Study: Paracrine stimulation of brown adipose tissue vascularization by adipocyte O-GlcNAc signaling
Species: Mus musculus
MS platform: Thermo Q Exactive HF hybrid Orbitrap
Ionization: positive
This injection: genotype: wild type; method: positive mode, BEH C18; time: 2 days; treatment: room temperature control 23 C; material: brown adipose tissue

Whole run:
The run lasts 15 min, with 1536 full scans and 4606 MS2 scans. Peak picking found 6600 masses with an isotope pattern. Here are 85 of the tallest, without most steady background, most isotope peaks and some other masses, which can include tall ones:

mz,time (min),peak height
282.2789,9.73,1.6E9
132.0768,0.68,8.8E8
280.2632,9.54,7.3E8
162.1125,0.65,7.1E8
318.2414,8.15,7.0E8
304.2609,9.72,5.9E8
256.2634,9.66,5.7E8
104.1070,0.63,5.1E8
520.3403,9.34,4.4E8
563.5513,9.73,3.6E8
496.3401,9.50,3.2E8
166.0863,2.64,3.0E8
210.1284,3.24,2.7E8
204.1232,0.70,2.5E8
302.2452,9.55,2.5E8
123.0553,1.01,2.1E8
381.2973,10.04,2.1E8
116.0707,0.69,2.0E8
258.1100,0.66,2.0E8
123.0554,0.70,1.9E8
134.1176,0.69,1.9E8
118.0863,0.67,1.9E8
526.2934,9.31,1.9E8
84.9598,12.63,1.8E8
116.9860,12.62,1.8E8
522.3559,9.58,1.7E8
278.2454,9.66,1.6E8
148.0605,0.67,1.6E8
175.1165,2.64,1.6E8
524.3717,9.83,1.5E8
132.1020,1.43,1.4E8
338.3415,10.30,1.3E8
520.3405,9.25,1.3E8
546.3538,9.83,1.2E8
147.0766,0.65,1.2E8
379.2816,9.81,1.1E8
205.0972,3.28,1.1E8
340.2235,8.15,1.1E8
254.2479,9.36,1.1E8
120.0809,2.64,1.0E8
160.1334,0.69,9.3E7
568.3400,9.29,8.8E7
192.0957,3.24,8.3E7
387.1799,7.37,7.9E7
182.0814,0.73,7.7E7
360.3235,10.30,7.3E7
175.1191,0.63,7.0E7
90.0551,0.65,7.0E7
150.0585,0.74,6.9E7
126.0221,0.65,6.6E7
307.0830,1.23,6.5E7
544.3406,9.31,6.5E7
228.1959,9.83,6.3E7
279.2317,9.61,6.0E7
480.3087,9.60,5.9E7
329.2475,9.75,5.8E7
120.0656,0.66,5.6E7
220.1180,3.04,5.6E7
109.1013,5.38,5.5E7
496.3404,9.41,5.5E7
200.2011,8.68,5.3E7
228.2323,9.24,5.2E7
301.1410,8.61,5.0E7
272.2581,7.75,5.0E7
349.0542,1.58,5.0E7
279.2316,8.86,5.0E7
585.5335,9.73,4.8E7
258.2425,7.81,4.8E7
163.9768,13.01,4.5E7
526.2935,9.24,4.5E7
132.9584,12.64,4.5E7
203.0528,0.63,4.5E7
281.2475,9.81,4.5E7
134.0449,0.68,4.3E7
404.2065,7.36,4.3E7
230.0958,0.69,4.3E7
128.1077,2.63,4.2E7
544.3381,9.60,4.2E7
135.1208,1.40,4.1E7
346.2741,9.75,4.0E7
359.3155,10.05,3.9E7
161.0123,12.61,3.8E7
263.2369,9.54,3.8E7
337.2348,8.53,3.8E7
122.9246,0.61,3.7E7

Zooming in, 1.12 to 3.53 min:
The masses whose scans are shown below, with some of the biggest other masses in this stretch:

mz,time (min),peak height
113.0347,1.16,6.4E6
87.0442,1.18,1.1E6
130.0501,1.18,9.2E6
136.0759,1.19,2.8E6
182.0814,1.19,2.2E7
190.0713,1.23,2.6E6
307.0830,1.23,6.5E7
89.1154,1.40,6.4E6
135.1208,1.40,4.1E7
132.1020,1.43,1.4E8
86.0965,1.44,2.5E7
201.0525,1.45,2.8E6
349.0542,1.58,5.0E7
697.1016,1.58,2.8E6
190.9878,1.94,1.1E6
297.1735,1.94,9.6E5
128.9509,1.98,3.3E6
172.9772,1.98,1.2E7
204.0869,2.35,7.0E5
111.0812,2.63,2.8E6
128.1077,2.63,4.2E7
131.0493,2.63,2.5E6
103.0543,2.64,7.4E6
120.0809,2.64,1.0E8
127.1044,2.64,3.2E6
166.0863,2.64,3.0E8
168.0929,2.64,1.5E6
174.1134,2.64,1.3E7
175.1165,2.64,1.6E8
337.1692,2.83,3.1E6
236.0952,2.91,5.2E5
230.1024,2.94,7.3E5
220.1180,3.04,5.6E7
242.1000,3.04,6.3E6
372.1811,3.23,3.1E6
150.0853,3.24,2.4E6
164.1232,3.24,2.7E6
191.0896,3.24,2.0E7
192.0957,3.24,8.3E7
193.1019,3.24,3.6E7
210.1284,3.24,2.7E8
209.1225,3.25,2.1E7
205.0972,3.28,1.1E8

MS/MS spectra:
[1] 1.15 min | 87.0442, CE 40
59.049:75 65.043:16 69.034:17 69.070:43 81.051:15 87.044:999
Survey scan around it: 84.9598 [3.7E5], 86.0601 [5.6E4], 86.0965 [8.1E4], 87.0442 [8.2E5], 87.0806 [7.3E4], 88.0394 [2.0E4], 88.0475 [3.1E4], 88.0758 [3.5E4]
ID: C4H7O2+; most likely C4H6O2 as [M+H]+. No structure assigned. Estimated probability 0.95.
Structure candidates for C4H6O2 [M+H]+, most likely first:
- gamma-Butyrolactone, O=C1CCCO1 0.31
- CC(=O)C(C)=O 0.07
- Crotonic acid, CC=CC(=O)O 0.06
- none of these 0.56
Peak formulas, by exact mass:
- 59.049 C3H7O+ (loss of CO)
- 69.034 C4H5O+ (loss of H2O)
- 87.044 precursor

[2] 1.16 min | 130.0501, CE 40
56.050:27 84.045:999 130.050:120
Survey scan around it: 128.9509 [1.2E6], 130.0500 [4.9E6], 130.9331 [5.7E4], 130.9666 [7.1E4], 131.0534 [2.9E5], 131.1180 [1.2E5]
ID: C5H8NO3+; most likely C5H7NO3 as [M+H]+. No structure assigned. Estimated probability 0.71.
Structure candidates for C5H7NO3 [M+H]+, most likely first:
- Pyroglutamic acid, O=C1CCC(C(=O)O)N1 0.27
- 2-methylidene-1,3-oxazolidine-4-carboxylic acid, C=C1NC(C(=O)O)CO1 0.06
- none of these 0.67
Peak formulas, by exact mass:
- 84.045 C4H6NO+ (loss of CH2O2)
- 130.050 precursor

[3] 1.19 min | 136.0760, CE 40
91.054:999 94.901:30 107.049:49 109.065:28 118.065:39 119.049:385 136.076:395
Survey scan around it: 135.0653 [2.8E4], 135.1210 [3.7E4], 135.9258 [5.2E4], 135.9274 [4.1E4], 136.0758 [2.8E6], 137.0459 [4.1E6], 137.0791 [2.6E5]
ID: The ion is C8H10NO+. Estimated probability 1.00. Class: Phenols. Possibly formed in the source.
Peak formulas, by exact mass:
- 91.054 C7H7+ (loss of CH3NO)
- 107.049 C7H7O+ (loss of CH3N)
- 119.049 C8H7O+ (loss of NH3)
- 136.076 precursor

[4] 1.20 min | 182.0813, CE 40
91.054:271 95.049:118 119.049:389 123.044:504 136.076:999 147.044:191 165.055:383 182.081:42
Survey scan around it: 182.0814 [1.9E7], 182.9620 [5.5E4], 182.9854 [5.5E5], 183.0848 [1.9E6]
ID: Putatively Tyrosine (C9H11NO3, [M+H]+): NC(Cc1ccc(O)cc1)C(=O)O.
Peak formulas, by exact mass:
- 91.054 C7H7+ (loss of C2H5NO3)
- 95.049 C6H7O+ (loss of C3H5NO2)
- 119.049 C8H7O+ (loss of CH5NO2)
- 123.044 C7H7O2+ (loss of C2H5NO)
- 136.076 C8H10NO+ (loss of CH2O2)
- 147.044 C9H7O2+ (loss of H2O + NH3)
- 165.055 C9H9O3+ (loss of NH3)
- 182.081 precursor

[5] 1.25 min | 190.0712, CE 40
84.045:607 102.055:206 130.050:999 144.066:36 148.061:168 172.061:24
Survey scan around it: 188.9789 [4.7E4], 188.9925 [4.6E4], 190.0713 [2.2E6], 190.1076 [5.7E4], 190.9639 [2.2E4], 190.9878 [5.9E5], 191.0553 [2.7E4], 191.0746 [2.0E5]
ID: N-acetyl-dl-glutamic acid, C7H11NO5, [M+H]+, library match (level 2). SMILES CC(O)=NC(CCC(=O)O)C(=O)O. Compound class: Organic acids and derivatives / Carboxylic acids and derivatives.
Peak formulas, by exact mass:
- 84.045 C4H6NO+
- 102.055 C4H8NO2+ (loss of C3H4O3)
- 130.050 C5H8NO3+ (loss of C2H4O2)
- 144.066 C6H10NO3+ (loss of CH2O2)
- 148.061 C5H10NO4+ (loss of C2H2O)
- 172.061 C7H10NO4+ (loss of H2O)

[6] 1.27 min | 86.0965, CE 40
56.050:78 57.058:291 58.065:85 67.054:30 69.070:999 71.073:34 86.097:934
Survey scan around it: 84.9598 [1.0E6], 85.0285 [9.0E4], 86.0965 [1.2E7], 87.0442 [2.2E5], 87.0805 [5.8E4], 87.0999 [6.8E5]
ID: The ion is C5H12N+. Estimated probability 1.00.
Peak formulas, by exact mass:
- 56.050 C3H6N+ (loss of C2H6)
- 58.065 C3H8N+ (loss of C2H4)
- 69.070 C5H9+ (loss of NH3)
- 86.097 precursor

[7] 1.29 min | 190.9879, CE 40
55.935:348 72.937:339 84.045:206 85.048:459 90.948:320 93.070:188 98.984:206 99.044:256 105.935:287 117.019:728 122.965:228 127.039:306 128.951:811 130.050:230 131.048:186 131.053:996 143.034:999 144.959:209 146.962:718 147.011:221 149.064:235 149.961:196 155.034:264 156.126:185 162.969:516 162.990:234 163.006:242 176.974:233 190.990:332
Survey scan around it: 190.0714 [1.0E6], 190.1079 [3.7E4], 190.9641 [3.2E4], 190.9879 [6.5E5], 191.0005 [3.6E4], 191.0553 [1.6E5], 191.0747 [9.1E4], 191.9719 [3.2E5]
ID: No formula scored well. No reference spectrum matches.

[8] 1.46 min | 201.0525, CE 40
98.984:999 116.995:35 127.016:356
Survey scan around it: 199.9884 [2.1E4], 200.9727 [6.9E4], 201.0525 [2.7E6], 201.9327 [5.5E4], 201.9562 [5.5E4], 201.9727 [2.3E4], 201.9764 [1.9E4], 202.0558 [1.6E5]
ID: C5H14O6P+; most likely C5H13O6P as [M+H]+. No structure assigned. Estimated probability 0.99.
Structure candidates for C5H13O6P [M+H]+, most likely first:
- 2,3-dihydroxypropyl ethyl hydrogen phosphate, CCOP(=O)(O)OCC(O)CO 0.39
- 1,3-dihydroxypropan-2-yl ethyl hydrogen phosphate, CCOP(=O)(O)OC(CO)CO 0.19
- none of these 0.42
Peak formulas, by exact mass:
- 98.984 H4O4P+
- 127.016 C2H8O4P+ (loss of C3H6O2)

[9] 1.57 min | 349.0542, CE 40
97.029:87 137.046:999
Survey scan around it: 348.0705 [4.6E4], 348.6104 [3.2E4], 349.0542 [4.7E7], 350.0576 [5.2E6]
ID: Likely Inosine-5'-monophosphate, O=c1nc[nH]c2c1ncn2C1OC(COP(=O)(O)O)C(O)C1O (C10H13N4O8P, [M+H]+). Estimated probability 0.88. Class: Purine nucleotides.
Structure candidates for C10H13N4O8P [M+H]+, most likely first:
- Inosine-5'-monophosphate, O=c1nc[nH]c2c1ncn2C1OC(COP(=O)(O)O)C(O)C1O 0.88
- none of these 0.12
Peak formulas, by exact mass:
- 97.029 C5H5O2+
- 137.046 C5H5N4O+

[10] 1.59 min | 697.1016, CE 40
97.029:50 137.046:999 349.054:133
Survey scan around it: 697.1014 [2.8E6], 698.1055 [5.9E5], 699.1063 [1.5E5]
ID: Comes out with scan 9, and together they fit one molecule, C10H13N4O8P, as [M+H]+ there and [2M+H]+ here. That would make the ion C20H27N8O16P2+.
Peak formulas, by exact mass:
- 97.029 C5H5O2+
- 137.046 C5H5N4O+

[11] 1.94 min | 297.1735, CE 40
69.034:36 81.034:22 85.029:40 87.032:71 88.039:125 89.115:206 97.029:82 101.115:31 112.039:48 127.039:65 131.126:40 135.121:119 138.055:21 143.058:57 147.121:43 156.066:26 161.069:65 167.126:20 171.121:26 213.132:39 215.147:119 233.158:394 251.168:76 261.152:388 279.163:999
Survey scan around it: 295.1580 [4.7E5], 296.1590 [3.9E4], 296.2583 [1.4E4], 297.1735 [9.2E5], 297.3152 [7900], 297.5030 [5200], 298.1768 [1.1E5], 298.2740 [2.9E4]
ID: Neutral losses: H2O to 279.163, 2 H2O to 261.152, CH2O2 + H2O to 233.158, C6H10O5 to 135.121. No formula scored well. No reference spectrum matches.

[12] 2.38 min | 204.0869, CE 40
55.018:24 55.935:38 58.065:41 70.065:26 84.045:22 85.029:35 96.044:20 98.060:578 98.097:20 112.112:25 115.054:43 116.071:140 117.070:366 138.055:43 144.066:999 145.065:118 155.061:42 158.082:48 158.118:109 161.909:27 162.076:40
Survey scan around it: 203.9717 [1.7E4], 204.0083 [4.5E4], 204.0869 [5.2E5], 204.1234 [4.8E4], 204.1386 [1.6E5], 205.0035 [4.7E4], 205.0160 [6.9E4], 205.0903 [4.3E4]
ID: C8H14NO5+; most likely C8H13NO5 as [M+H]+. No structure assigned. Estimated probability 0.95. Class: Carboxylic acids and derivatives.
Structure candidates for C8H13NO5 [M+H]+, most likely first:
- N2-Acetyl-aminoadipate, CC(=O)NC(CCCC(=O)O)C(=O)O 0.26
- none of these 0.74
Peak formulas, by exact mass:
- 58.065 C3H8N+
- 98.060 C5H8NO+
- 116.071 C5H10NO2+ (loss of C3H4O3)
- 138.055 C7H8NO2+
- 144.066 C6H10NO3+ (loss of C2H4O2)
- 158.082 C7H12NO3+ (loss of CH2O2)
- 162.076 C6H12NO4+ (loss of C2H2O)

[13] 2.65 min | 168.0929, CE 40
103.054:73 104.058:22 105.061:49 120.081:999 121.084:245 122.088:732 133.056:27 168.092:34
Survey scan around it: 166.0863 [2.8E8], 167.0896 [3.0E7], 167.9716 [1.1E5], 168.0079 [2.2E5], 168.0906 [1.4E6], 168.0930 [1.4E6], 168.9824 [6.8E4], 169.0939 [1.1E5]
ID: Likely Phenylalanine, NC(Cc1ccccc1)C(=O)O (C9H11NO2, [M+H]+). The selected precursor is its M+2 isotope peak. Estimated probability 0.89. The spectrum may be mixed.

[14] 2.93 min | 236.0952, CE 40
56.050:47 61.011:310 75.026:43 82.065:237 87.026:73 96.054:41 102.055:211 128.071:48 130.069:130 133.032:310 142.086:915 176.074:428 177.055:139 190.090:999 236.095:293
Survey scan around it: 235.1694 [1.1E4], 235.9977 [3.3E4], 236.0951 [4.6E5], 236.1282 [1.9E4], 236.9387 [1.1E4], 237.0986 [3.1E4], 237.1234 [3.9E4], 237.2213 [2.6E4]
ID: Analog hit: N-lactoyl-Methionine | CSCCC(NC(=O)C(C)O)C(=O)O | [M+H]+ | delta +14.0157 | +CH2. Likely C9H17NO4S, observed as [M+H]+. Reads as one more CH2 (methylated form or homolog). The formula is firmer than the structure.
Peak formulas, by exact mass:
- 56.050 C3H6N+
- 61.011 C2H5S+
- 75.026 C3H7S+
- 82.065 C5H8N+
- 87.026 C4H7S+
- 102.055 C4H8NO2+
- 128.071 C6H10NO2+
- 130.069 C6H12NS+
- 133.032 C5H9O2S+
- 142.086 C7H12NO2+ (loss of C2H6O2S)
- 176.074 C7H14NO2S+ (loss of C2H4O2)
- 190.090 C8H16NO2S+ (loss of CH2O2)
- 236.095 precursor

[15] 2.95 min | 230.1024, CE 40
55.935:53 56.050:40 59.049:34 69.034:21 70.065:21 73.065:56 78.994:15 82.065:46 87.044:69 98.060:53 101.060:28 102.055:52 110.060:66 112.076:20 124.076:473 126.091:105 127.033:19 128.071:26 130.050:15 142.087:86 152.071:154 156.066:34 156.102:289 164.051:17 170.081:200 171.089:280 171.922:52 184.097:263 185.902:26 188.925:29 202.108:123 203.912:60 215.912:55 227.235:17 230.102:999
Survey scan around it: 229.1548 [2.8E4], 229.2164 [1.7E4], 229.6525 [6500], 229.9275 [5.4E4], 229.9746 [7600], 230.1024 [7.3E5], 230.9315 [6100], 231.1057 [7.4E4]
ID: The ion is C10H16NO5+. Estimated probability 0.97.
Peak formulas, by exact mass:
- 56.050 C3H6N+
- 59.049 C3H7O+
- 69.034 C4H5O+
- 70.065 C4H8N+
- 73.065 C4H9O+
- 82.065 C5H8N+
- 87.044 C4H7O2+
- 98.060 C5H8NO+
- 101.060 C5H9O2+
- 102.055 C4H8NO2+
- 110.060 C6H8NO+
- 112.076 C6H10NO+
- 124.076 C7H10NO+
- 126.091 C7H12NO+
- 128.071 C6H10NO2+
- 142.087 C7H12NO2+ (loss of C3H4O3)
- 152.071 C8H10NO2+ (loss of C2H6O3)
- 156.066 C7H10NO3+ (loss of C3H6O2)
- 156.102 C8H14NO2+ (loss of C2H2O3)
- 170.081 C8H12NO3+ (loss of C2H4O2)
- 184.097 C9H14NO3+ (loss of CH2O2)
- 202.108 C9H16NO4+ (loss of CO)
- 230.102 precursor

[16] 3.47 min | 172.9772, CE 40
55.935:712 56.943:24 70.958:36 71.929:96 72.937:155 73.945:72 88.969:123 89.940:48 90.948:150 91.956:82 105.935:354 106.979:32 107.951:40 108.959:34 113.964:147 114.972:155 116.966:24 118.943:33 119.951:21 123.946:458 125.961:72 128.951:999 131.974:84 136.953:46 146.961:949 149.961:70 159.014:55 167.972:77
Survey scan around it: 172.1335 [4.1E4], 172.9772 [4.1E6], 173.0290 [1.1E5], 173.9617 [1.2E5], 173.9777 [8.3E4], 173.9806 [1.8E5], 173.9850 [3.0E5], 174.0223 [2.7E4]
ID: Reads as inorganic or metal-containing ion. Estimated probability 0.80.

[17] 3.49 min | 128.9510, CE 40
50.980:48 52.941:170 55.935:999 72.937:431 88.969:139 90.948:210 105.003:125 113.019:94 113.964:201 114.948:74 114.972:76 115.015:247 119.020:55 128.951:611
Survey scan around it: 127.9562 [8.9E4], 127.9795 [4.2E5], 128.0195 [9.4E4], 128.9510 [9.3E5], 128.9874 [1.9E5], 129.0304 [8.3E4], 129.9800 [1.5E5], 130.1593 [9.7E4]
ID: Reads as inorganic or metal-containing ion. Estimated probability 0.80.

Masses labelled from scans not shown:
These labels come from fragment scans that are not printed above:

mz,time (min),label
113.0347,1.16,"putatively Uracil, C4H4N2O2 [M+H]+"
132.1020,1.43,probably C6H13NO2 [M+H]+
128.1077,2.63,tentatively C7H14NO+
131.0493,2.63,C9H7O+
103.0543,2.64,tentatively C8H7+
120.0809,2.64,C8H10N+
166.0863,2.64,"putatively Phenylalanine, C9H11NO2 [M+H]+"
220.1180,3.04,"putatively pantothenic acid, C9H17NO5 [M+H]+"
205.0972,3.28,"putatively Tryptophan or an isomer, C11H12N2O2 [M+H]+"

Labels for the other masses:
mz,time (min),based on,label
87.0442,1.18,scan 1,probably C4H6O2 [M+H]+
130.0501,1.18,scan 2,probably C5H7NO3 [M+H]+
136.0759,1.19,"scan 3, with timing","C8H10NO+, probably an in-source fragment of the molecule that gives 182.0814 (putatively Tyrosine)"
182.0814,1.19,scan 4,"putatively Tyrosine, C9H11NO3 [M+H]+"
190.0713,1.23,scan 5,"putatively N-acetyl-dl-glutamic acid, C7H11NO5 [M+H]+"
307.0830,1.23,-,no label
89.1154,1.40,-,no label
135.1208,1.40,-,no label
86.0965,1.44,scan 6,C5H12N+
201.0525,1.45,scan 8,probably C5H13O6P [M+H]+
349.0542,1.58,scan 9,"likely Inosine-5'-monophosphate, C10H13N4O8P [M+H]+"
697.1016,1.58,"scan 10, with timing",probably [2M+H]+ of the molecule that gives 349.0542 (likely Inosine-5'-monophosphate)
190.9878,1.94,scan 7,no label
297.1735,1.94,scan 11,no label
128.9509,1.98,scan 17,probably an inorganic or metal-containing ion
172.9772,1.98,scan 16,probably an inorganic or metal-containing ion
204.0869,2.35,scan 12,probably C8H13NO5 [M+H]+
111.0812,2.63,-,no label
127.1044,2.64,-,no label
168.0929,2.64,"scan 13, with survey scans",probably an isotope peak of 166.0863
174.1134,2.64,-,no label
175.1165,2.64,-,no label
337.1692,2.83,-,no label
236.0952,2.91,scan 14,probably C9H17NO4S [M+H]+
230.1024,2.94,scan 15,C10H16NO5+
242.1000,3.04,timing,probably [M+Na]+ of the molecule that gives 220.1180 (putatively pantothenic acid)
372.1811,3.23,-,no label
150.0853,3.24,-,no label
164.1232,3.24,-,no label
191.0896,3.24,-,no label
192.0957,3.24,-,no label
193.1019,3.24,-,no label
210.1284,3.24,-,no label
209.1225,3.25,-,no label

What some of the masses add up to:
- At 1.19 min, 2 masses probably come from one molecule, putatively Tyrosine (C9H11NO3): 182.0814 [M+H]+ and 136.0759 fragment.
- At 1.58 min, 2 masses probably come from one molecule, likely Inosine-5'-monophosphate (C10H13N4O8P): 349.0542 [M+H]+ and 697.1016 [2M+H]+.
- At 3.04 min, 2 masses probably come from one molecule, putatively pantothenic acid (C9H17NO5): 220.1180 [M+H]+ and 242.1000 [M+Na]+.